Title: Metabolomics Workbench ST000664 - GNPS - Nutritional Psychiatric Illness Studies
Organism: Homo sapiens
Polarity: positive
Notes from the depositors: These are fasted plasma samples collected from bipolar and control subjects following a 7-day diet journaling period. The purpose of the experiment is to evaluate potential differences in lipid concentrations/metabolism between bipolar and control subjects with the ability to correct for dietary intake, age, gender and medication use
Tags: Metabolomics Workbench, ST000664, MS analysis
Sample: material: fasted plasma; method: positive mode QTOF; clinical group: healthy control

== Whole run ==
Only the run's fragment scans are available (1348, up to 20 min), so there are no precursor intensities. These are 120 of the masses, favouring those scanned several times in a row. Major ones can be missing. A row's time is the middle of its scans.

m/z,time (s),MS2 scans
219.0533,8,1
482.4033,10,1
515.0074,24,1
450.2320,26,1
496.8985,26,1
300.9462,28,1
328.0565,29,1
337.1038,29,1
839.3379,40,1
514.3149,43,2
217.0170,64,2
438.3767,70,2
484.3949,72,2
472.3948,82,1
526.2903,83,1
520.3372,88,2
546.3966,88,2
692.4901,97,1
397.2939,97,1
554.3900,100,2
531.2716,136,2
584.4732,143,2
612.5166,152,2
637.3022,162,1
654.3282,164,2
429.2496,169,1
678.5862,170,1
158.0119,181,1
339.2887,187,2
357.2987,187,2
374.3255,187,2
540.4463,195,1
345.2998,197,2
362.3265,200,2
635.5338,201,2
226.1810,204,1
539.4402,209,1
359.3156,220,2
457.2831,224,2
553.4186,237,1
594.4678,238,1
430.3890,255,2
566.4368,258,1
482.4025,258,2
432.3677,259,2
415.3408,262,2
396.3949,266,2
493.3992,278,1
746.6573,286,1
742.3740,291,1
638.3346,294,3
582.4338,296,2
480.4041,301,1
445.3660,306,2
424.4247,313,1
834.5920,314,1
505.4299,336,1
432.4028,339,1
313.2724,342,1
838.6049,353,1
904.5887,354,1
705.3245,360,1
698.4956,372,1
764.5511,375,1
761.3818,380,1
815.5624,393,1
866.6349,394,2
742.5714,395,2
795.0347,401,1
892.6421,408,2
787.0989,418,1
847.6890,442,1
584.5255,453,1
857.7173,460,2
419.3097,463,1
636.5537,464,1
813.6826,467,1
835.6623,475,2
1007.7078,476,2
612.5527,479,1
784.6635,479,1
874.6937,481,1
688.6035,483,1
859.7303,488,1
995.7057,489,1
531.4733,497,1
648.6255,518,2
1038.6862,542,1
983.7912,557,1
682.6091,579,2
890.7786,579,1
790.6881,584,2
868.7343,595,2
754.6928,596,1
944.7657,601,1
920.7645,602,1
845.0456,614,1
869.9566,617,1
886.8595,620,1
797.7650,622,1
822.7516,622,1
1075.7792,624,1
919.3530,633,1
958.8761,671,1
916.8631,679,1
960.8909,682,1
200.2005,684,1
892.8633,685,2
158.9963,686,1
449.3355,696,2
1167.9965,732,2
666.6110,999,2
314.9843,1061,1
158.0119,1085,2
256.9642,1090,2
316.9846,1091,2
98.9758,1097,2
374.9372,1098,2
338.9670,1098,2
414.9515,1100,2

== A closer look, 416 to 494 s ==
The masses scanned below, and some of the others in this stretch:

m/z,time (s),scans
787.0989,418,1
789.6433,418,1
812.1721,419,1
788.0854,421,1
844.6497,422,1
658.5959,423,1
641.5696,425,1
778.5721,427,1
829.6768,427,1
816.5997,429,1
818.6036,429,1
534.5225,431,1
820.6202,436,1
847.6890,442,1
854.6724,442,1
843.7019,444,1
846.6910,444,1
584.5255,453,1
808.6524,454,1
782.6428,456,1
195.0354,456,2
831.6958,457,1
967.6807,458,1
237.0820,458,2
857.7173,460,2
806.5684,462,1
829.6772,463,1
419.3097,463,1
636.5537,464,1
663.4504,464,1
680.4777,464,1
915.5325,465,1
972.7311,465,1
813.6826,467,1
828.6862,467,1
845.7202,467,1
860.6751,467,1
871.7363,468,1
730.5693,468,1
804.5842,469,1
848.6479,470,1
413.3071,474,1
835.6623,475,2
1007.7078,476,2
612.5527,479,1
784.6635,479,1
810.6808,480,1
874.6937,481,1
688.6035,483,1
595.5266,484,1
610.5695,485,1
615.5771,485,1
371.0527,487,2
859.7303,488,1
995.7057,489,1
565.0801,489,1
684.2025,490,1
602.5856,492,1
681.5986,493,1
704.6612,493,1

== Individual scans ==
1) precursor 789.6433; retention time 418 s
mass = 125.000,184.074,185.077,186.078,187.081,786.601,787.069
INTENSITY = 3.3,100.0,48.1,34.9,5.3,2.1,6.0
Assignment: Best ion formula, uncertain: C44H90N2O7P+. A better scan would help confirm this. (p = 0.72)

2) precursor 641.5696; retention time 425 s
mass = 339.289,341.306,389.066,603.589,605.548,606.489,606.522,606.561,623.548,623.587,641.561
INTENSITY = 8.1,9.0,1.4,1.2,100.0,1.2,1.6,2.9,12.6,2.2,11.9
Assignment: Best ion formula, uncertain: C39H77O6+.

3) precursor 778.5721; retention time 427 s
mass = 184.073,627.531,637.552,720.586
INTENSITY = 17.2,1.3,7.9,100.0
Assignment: Best ion formula, uncertain: C45H81NO7P+. (p = 0.88) Likely class: Glycerophospholipids. A better scan would help confirm this.

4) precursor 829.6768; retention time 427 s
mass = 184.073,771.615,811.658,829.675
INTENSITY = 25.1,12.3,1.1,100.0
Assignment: Ion C47H94N2O7P+, likely [M+H]+ of C47H93N2O7P; structure open. A better scan would help confirm this. (p = 0.86)

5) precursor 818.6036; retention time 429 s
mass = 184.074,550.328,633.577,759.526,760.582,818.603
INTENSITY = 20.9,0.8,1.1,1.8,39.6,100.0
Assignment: Probably PC O-40:7, C48H84NO7P, as [M+H]+. (p = 0.83)

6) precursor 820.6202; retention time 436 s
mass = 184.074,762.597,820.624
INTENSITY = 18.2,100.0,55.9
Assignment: Probably PC O-40:6, C48H86NO7P, as [M+H]+. (p = 0.81)

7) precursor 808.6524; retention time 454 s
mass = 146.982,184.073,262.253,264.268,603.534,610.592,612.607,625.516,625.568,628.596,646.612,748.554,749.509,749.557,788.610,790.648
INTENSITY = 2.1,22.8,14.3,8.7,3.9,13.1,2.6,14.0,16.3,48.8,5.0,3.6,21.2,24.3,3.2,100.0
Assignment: Losses from the precursor: H2O to 790.648, C6H12O6 to 628.596.

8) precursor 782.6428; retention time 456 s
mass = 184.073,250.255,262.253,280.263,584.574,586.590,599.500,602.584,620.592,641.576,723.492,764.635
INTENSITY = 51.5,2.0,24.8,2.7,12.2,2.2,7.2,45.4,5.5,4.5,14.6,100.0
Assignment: Losses from the precursor: H2O to 764.635, C6H12O6 to 602.584.

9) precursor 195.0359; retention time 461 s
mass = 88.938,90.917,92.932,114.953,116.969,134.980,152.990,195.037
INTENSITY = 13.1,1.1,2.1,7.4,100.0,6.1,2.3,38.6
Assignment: Reads as inorganic or metal-containing ion. (p = 0.80)

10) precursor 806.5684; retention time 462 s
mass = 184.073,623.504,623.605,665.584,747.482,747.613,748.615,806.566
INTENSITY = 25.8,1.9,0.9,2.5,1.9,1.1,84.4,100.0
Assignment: Best ion formula, uncertain: C46H81NO8P+. This spectrum alone may not be enough to confirm it.

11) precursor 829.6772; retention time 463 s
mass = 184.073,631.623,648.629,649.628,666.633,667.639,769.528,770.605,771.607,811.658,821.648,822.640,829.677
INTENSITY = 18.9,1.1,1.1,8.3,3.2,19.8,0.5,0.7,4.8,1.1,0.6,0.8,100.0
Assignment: A weak lead: SM 42:2;O3, C47H93N2O7P, [M+H]+. (p = 0.62)

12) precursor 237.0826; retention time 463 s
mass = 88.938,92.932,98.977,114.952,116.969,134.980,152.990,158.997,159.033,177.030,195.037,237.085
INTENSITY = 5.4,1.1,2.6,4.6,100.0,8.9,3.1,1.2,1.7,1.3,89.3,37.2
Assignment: Reads as inorganic or metal-containing ion. (p = 0.93)

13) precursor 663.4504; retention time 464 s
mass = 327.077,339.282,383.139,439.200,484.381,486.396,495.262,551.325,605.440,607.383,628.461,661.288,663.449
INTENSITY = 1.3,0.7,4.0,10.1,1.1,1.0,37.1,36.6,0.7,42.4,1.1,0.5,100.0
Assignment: The ion is C42H64O4P+. A better scan would help confirm this.

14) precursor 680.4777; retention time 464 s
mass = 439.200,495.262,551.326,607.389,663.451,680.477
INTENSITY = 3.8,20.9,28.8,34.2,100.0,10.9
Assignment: Likely Tris(2,4-di-tert-butylphenyl)phosphate, CC(C)(C)c1ccc(OP(=O)(Oc2ccc(C(C)(C)C)cc2C(C)(C)C)Oc2ccc(C(C)(C)C)cc2C(C)(C)C)c(C(C)(C)C)c1 or a close isomer (C42H63O4P, [M+NH4]+). (p = 0.78).
Ranked candidates for C42H63O4P [M+NH4]+:
Tris(2,4-di-tert-butylphenyl)phosphate, CC(C)(C)c1ccc(OP(=O)(Oc2ccc(C(C)(C)C)cc2C(C)(C)C)Oc2ccc(C(C)(C)C)cc2C(C)(C)C)c(C(C)(C)C)c1 (41%)
tris(3,5-ditert-butylphenyl) phosphate, CC(C)(C)c1cc(OP(=O)(Oc2cc(C(C)(C)C)cc(C(C)(C)C)c2)Oc2cc(C(C)(C)C)cc(C(C)(C)C)c2)cc(C(C)(C)C)c1 (4%)
something else (55%)

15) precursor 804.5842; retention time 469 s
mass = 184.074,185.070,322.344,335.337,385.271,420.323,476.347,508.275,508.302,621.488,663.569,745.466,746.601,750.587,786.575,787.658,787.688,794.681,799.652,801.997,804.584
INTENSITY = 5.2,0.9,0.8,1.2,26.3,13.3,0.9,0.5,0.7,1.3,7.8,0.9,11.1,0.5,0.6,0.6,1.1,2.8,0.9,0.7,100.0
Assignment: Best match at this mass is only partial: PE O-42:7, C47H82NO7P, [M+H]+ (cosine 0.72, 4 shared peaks). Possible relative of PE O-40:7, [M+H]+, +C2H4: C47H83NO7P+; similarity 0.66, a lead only. Losses from the precursor: C2H8NO4P to 663.569.

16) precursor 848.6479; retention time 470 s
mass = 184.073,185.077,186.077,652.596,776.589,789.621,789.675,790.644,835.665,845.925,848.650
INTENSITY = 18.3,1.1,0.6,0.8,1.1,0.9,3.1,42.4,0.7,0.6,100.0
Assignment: Best ion formula, uncertain: C50H91NO7P+. (p = 0.65)

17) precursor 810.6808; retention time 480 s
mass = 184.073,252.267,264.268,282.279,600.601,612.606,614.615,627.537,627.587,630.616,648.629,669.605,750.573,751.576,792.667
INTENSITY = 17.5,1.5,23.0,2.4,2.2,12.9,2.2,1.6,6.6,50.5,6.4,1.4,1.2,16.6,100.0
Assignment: A weak lead: HexCer 42:2;O2, C48H91NO8, [M+H]+. (p = 0.55)

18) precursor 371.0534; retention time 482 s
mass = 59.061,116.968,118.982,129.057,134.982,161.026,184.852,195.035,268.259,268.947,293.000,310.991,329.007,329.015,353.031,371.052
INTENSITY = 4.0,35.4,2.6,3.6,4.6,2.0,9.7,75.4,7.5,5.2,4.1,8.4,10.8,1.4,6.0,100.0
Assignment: Reads as metal adduct ion. (p = 0.78)

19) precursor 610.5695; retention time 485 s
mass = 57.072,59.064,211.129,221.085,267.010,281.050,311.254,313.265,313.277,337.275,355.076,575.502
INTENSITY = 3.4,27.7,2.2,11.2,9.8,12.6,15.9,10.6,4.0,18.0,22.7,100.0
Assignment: Best ion formula, uncertain: C38H76NO4+. A better scan would help confirm this.

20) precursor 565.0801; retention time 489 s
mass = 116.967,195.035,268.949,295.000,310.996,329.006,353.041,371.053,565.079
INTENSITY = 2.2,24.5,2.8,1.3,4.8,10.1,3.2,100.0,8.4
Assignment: Candidate ion formulas, none certain: C27H22N2O8PS+ 0.13.

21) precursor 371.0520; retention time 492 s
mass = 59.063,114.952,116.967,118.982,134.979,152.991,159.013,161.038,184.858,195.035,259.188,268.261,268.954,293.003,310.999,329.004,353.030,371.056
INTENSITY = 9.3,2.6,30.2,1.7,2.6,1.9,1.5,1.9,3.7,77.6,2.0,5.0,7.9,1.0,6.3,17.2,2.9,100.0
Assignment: Reads as metal adduct ion. (p = 0.78)

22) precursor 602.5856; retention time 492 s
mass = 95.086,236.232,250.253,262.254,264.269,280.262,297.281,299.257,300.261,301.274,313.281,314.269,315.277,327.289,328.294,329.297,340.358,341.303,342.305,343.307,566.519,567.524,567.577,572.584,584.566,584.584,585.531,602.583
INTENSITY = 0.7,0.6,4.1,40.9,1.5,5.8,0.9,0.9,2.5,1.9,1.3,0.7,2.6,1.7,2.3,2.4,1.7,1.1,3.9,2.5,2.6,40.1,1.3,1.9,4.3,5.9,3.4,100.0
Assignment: A weak lead: Cer 40:2;O2, C40H77NO3, [M+H-H2O]+. A better scan would help confirm this. (p = 0.61)

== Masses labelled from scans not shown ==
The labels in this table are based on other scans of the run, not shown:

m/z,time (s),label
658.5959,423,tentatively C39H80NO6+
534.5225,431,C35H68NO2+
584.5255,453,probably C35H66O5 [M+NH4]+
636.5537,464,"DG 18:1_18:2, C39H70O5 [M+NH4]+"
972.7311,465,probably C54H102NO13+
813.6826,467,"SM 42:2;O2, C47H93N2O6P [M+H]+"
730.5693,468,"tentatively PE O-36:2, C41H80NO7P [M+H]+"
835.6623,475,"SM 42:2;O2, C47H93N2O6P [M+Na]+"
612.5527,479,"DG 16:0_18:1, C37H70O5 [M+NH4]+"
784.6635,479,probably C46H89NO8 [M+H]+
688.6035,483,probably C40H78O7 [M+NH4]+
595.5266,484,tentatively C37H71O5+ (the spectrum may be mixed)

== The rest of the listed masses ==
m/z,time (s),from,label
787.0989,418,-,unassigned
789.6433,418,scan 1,tentatively C44H90N2O7P+
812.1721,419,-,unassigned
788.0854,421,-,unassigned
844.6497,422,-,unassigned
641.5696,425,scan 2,tentatively C39H77O6+
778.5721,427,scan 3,tentatively C45H81NO7P+
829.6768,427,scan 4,probably C47H93N2O7P [M+H]+
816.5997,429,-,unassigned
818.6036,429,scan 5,"likely PC O-40:7, C48H84NO7P [M+H]+"
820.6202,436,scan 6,"likely PC O-40:6, C48H86NO7P [M+H]+"
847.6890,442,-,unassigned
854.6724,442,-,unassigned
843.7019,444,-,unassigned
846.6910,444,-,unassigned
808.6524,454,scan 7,unassigned
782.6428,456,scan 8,unassigned
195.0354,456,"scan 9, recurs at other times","probably an inorganic or metal-containing ion (perhaps background, or a peak's tail)"
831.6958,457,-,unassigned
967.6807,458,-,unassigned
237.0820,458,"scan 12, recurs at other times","probably an inorganic or metal-containing ion (perhaps background, or a peak's tail)"
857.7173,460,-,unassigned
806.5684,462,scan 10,tentatively C46H81NO8P+
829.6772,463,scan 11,"tentatively SM 42:2;O3, C47H93N2O7P [M+H]+"
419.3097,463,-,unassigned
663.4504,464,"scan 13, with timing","probably [M+H]+ of the molecule that gives 680.4777 (likely Tris(2,4-di-tert-butylphenyl)phosphate or an isomer), usually a lab contaminant"
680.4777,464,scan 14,"likely Tris(2,4-di-tert-butylphenyl)phosphate or an isomer, C42H63O4P [M+NH4]+, usually a lab contaminant"
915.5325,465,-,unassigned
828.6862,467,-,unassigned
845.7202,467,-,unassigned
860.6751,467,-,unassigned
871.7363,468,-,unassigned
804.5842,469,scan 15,unassigned
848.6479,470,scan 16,tentatively C50H91NO7P+
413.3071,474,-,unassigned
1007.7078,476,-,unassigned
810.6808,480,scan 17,"tentatively HexCer 42:2;O2, C48H91NO8 [M+H]+"
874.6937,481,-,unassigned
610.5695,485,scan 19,tentatively C38H76NO4+
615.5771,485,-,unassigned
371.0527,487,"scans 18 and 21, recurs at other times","probably a metal adduct ion (perhaps background, or a peak's tail)"
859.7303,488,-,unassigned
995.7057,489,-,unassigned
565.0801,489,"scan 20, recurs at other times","unassigned (perhaps background, or a peak's tail)"
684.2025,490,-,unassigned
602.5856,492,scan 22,"tentatively Cer 40:2;O2, C40H77NO3 [M+H-H2O]+"
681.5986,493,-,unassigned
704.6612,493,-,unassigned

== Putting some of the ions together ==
- At 464 s, 2 masses probably come from one molecule, likely Tris(2,4-di-tert-butylphenyl)phosphate or an isomer (C42H63O4P), usually a lab contaminant: 680.4777 [M+NH4]+ and 663.4504 [M+H]+.